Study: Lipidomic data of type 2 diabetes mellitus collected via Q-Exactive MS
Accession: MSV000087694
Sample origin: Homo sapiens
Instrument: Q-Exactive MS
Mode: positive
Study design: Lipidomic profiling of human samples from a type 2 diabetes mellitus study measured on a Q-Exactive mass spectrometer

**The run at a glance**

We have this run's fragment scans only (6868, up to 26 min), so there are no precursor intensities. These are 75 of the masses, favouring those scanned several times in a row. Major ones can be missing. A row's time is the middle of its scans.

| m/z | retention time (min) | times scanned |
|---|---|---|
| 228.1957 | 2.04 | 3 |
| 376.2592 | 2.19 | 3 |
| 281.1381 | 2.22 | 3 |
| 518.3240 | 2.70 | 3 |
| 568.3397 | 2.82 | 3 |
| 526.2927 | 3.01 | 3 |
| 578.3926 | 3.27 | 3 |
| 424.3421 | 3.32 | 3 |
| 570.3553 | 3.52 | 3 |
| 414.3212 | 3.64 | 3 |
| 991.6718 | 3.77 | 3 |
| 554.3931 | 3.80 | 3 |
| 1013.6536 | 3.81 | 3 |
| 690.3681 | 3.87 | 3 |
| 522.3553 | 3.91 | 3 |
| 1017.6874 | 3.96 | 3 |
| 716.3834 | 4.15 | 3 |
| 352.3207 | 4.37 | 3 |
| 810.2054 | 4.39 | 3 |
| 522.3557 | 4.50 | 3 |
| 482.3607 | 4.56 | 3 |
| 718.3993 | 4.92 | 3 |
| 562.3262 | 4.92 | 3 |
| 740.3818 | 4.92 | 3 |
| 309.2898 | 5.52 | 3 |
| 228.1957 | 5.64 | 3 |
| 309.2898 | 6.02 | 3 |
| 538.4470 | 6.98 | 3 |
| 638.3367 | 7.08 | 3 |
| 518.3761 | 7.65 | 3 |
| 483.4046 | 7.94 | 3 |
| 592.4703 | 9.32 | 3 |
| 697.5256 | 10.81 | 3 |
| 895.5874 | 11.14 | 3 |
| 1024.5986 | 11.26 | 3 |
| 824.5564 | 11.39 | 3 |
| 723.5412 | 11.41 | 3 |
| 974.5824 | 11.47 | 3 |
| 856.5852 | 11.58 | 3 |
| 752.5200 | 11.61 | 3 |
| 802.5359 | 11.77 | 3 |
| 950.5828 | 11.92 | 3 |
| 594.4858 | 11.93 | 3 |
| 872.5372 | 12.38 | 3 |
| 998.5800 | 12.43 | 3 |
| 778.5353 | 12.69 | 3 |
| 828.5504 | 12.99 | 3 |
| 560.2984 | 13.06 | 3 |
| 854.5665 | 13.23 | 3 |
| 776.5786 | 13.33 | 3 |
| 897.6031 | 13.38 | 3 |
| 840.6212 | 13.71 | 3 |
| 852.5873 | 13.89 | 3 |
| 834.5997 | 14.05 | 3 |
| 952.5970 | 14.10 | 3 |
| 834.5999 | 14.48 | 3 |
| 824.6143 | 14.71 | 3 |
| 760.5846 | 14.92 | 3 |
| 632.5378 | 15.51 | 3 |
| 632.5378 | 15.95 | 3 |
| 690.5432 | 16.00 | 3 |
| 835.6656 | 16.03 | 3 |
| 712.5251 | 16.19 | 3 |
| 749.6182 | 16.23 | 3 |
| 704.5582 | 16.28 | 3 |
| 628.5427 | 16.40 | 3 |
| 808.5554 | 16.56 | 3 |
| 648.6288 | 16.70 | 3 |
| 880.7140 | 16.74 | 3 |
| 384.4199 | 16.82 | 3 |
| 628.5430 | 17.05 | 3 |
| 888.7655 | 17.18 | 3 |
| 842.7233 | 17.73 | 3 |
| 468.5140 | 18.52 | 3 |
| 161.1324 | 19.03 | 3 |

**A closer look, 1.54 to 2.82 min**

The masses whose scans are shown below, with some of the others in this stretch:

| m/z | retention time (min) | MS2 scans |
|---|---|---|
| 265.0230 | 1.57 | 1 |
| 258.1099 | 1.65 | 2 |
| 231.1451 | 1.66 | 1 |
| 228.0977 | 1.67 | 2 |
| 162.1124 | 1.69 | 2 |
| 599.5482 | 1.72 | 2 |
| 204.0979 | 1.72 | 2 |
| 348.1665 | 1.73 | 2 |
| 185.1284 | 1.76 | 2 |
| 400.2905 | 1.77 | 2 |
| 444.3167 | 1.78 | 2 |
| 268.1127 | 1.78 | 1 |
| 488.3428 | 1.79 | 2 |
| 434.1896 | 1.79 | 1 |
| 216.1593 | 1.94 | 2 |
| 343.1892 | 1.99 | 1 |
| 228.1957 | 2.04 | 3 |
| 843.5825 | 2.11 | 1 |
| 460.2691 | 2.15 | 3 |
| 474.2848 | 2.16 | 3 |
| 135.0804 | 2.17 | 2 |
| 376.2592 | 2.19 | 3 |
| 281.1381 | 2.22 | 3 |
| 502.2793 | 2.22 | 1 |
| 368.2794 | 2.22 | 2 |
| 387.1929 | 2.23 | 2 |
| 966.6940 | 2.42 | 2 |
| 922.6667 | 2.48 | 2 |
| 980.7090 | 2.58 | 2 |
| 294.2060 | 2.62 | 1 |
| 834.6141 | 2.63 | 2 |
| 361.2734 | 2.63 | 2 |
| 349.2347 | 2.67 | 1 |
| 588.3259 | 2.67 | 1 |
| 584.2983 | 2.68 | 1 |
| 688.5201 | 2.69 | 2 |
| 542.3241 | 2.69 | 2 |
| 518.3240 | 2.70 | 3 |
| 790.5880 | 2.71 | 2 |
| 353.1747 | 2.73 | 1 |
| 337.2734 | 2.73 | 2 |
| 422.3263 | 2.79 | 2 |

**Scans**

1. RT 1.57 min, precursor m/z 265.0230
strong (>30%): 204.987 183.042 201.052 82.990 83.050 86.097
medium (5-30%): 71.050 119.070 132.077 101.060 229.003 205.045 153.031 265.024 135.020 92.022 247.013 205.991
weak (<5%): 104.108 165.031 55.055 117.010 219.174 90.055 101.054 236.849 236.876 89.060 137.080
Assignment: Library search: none. Formula: undetermined. Mass differences fit 2 H2O to 229.003. By mass alone: 101.060 C5H9O2+, 83.050 C5H7O+, 71.050 C4H7O+.

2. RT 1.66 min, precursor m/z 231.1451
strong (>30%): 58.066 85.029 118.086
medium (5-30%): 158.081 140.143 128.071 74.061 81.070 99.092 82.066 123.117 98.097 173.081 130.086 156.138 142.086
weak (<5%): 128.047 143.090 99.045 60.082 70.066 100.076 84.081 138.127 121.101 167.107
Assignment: Tentative composition C9H19N4O3+. Estimated probability 0.55.
Peak formulas, by exact mass:
  m/z 158.081 C7H12NO3+ (loss of C2H7N3)
  m/z 142.086 C7H12NO2+ (loss of C2H7N3O)
  m/z 130.086 C6H12NO2+ (loss of C3H7N3O)
  m/z 128.071 C6H10NO2+ (loss of C3H9N3O)
  m/z 128.047 C4H6N3O2+ (loss of C5H13NO)
  m/z 118.086 C5H12NO2+ (loss of C4H7N3O)
  m/z 99.092 C5H11N2+ (loss of C4H8N2O3)
  m/z 99.045 C5H7O2+ (loss of C4H12N4O)
  m/z 98.097 C6H12N+ (loss of C3H7N3O3)
  m/z 85.029 C4H5O2+ (loss of C5H14N4O)
  m/z 82.066 C5H8N+ (loss of C4H11N3O3)
  m/z 81.070 C6H9+ (loss of C3H10N4O3)
  m/z 74.061 C3H8NO+ (loss of C6H11N3O2)
  m/z 60.082 C3H10N+ (loss of C6H9N3O3)
  m/z 58.066 C3H8N+ (loss of C6H11N3O3)

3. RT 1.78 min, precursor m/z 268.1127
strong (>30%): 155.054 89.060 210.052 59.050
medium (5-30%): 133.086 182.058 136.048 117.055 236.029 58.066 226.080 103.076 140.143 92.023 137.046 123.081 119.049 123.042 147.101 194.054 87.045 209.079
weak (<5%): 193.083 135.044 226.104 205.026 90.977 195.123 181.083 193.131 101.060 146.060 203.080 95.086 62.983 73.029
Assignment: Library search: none. Formula: undetermined. By mass alone: 123.081 C8H11O+, 103.076 C5H11O2+, 89.060 C4H9O2+, 87.045 C4H7O2+. Often a marker: 89.060 (polyethylene glycol unit); isomers are possible.

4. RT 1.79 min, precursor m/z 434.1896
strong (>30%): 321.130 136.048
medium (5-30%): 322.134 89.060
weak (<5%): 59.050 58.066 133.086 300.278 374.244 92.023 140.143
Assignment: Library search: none. Ranked ion formulas (unconfirmed): C19H29N3NaO7+ 0.14. By mass alone: 89.060 C4H9O2+.

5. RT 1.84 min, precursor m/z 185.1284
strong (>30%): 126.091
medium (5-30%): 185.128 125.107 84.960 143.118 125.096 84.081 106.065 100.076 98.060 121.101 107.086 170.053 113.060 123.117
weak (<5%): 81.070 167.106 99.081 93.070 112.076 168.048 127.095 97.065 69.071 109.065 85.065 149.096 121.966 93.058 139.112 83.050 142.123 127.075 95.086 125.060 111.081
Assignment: Likely formula C9H16N2O2 ([M+H]+, ion C9H17N2O2+). This scan alone may not settle the call. Estimated probability 0.83.
Possible structures for C9H16N2O2 [M+H]+ (probability):
  N-[3-(2-oxopyrrolidin-1-yl)propyl]acetamide, CC(=O)NCCCN1CCCC1=O (0.40)
  other (0.60)
Peak formulas, by exact mass:
  m/z 185.128 C9H17N2O2+ (precursor)
  m/z 143.118 C7H15N2O+ (loss of C2H2O)
  m/z 126.091 C7H12NO+ (loss of C2H5NO)
  m/z 125.107 C7H13N2+ (loss of C2H4O2)
  m/z 125.096 C8H13O+ (loss of CH4N2O)
  m/z 113.060 C6H9O2+ (loss of C3H8N2)
  m/z 107.086 C8H11+ (loss of CH6N2O2)
  m/z 106.065 C7H8N+
  m/z 100.076 C5H10NO+ (loss of C4H7NO)
  m/z 99.081 C6H11O+ (loss of C3H6N2O)
  m/z 98.060 C5H8NO+ (loss of C4H9NO)
  m/z 84.081 C5H10N+ (loss of C4H7NO2)
  m/z 81.070 C6H9+ (loss of C3H8N2O2)

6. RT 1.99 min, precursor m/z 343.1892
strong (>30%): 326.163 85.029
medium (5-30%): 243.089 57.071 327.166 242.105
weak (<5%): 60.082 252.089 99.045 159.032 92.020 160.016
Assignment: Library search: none. Ranked ion formulas (unconfirmed): C15H28N4O3P+ 0.26. Mass differences fit NH3 to 326.163. By mass alone: 85.029 C4H5O2+, 57.071 C4H9+. Often a marker: 85.029 (the acylcarnitine marker); isomers are possible.

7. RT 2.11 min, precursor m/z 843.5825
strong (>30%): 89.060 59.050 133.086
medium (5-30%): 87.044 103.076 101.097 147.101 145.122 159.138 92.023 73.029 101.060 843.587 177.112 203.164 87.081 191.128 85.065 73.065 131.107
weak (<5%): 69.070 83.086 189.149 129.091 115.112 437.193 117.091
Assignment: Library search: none. Formula: undetermined. By mass alone: 131.107 C7H15O2+, 103.076 C5H11O2+, 101.097 C6H13O+, 101.060 C5H9O2+, 89.060 C4H9O2+, 87.081 C5H11O+, 87.044 C4H7O2+, 85.065 C5H9O+, 73.065 C4H9O+, 73.029 C3H5O2+. Often a marker: 89.060 (polyethylene glycol unit); isomers are possible.

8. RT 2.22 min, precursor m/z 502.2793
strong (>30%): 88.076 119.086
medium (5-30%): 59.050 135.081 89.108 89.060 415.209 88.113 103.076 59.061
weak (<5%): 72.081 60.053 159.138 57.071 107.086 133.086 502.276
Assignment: Tentative composition C28H40NO7+. The call may need more than this one scan. Estimated probability 0.52.
Peak formulas, by exact mass:
  m/z 502.276 C28H40NO7+ (precursor)
  m/z 159.138 C9H19O2+
  m/z 135.081 C9H11O+
  m/z 119.086 C9H11+
  m/z 103.076 C5H11O2+
  m/z 59.050 C3H7O+

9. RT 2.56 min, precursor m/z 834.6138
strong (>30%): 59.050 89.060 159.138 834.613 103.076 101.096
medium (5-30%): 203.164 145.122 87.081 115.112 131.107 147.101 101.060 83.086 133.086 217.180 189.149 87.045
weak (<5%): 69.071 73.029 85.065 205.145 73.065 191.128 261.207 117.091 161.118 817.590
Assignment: Likely formula C41H84O15 ([M+NH4]+, ion C41H88NO15+). Estimated probability 0.78.
Peak formulas, by exact mass:
  m/z 834.613 C41H88NO15+ (precursor)
  m/z 217.180 C12H25O3+
  m/z 203.164 C11H23O3+
  m/z 189.149 C10H21O3+
  m/z 159.138 C9H19O2+
  m/z 147.101 C7H15O3+
  m/z 145.122 C8H17O2+
  m/z 133.086 C6H13O3+
  m/z 131.107 C7H15O2+
  m/z 115.112 C7H15O+
  m/z 103.076 C5H11O2+
  m/z 101.096 C6H13O+
  m/z 101.060 C5H9O2+
  m/z 89.060 C4H9O2+
  m/z 87.081 C5H11O+
  m/z 87.045 C4H7O2+
  m/z 85.065 C5H9O+
  m/z 83.086 C6H11+
  m/z 73.029 C3H5O2+
  m/z 69.071 C5H9+
  m/z 59.050 C3H7O+

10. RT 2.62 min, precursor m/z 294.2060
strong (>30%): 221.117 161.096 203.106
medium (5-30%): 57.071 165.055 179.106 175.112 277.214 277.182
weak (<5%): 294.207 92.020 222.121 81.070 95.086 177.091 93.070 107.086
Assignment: The ion is C17H28NO3+.

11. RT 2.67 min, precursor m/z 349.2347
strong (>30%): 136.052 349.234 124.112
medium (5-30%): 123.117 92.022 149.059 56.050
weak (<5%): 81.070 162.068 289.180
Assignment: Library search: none. Formula: undetermined. By mass alone: 124.112 C8H14N+, 123.117 C9H15+, 56.050 C3H6N+.

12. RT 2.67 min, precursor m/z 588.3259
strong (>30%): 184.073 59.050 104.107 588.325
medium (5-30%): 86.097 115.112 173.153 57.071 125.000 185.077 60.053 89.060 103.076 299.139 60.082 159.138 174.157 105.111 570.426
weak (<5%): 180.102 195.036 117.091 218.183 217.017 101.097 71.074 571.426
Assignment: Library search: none. Formula: undetermined. By mass alone: 115.112 C7H15O+, 104.107 C5H14NO+, 103.076 C5H11O2+, 89.060 C4H9O2+, 86.097 C5H12N+. Often a marker: 104.107 (choline); isomers are possible.

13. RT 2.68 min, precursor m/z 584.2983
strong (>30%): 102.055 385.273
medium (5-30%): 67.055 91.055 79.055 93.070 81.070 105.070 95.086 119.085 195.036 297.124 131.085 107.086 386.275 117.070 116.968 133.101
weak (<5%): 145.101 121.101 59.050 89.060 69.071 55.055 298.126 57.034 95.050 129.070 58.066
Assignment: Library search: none. Formula: undetermined. By mass alone: 133.101 C10H13+, 119.085 C9H11+, 117.070 C9H9+, 107.086 C8H11+, 105.070 C8H9+, 102.055 C4H8NO2+, 95.086 C7H11+, 93.070 C7H9+, 91.055 C7H7+, 81.070 C6H9+, 79.055 C6H7+, 67.055 C5H7+. Often a marker: 91.055 (benzyl or tropylium); isomers are possible.

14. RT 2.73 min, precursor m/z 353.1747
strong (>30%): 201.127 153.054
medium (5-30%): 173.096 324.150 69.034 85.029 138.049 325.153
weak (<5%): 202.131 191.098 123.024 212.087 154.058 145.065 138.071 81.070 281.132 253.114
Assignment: Tentative composition C22H25O4+. Estimated probability 0.57.
Peak formulas, by exact mass:
  m/z 201.127 C14H17O+ (loss of C8H8O3)
  m/z 173.096 C12H13O+ (loss of C10H12O3)
  m/z 153.054 C8H9O3+
  m/z 85.029 C4H5O2+
  m/z 69.034 C4H5O+

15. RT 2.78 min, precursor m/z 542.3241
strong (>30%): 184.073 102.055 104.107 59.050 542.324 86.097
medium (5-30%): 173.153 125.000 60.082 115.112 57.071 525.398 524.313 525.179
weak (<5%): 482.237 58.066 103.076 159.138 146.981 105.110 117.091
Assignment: Tentatively the lipid LPC 20:5 (C28H48NO7P, [M+H]+). Estimated probability 0.66.
Peak formulas, by exact mass:
  m/z 542.324 C28H49NO7P+ (precursor)
  m/z 184.073 C5H15NO4P+
  m/z 173.153 C10H21O2+
  m/z 125.000 C2H6O4P+
  m/z 115.112 C7H15O+
  m/z 104.107 C5H14NO+
  m/z 103.076 C5H11O2+
  m/z 102.055 C4H8NO2+
  m/z 86.097 C5H12N+
  m/z 60.082 C3H10N+
  m/z 59.050 C3H7O+
  m/z 58.066 C3H8N+
  m/z 57.071 C4H9+

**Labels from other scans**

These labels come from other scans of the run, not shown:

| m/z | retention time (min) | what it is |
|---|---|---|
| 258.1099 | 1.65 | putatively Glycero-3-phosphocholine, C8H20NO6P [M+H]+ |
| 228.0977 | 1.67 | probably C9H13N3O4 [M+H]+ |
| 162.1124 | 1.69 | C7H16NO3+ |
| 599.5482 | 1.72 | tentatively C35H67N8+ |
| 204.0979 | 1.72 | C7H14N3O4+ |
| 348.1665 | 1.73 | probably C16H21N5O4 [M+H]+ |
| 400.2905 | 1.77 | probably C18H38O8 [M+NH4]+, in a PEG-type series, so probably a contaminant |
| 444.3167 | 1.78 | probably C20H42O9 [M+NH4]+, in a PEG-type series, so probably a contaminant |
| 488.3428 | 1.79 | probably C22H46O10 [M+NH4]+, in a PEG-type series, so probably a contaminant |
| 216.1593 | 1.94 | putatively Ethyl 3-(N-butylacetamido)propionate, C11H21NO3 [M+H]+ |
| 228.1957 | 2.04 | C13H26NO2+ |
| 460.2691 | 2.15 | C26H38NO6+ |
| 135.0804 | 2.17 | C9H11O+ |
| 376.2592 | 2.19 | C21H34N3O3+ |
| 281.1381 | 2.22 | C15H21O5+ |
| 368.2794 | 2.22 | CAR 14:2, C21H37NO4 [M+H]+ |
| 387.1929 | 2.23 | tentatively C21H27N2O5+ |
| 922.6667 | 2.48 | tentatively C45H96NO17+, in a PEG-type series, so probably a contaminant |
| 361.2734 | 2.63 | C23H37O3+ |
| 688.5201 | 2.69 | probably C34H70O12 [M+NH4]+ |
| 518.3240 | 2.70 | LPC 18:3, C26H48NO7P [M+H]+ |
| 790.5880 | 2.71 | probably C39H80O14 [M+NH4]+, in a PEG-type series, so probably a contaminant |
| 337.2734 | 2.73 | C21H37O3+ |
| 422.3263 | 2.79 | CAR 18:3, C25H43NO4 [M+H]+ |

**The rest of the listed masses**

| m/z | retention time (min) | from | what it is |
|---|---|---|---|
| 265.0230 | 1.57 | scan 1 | unassigned |
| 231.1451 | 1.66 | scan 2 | tentatively C9H19N4O3+ |
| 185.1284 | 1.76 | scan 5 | probably C9H16N2O2 [M+H]+ |
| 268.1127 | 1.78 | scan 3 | unassigned |
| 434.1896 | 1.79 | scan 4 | unassigned |
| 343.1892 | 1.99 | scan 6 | unassigned |
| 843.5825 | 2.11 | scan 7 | unassigned |
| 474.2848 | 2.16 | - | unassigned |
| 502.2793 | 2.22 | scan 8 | tentatively C28H40NO7+ |
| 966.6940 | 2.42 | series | likely a PEG-type polymer or detergent, one of a series 44.026 Da apart in neutral mass |
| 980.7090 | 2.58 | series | likely a PEG-type polymer or detergent, one of a series 44.026 Da apart in neutral mass |
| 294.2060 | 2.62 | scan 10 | probably C17H28NO3+ |
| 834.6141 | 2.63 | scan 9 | probably C41H84O15 [M+NH4]+, in a PEG-type series, so probably a contaminant |
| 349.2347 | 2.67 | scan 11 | unassigned |
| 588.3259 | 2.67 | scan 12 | unassigned |
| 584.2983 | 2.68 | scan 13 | unassigned |
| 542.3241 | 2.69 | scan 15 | tentatively LPC 20:5, C28H48NO7P [M+H]+ |
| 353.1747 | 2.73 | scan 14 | tentatively C22H25O4+ |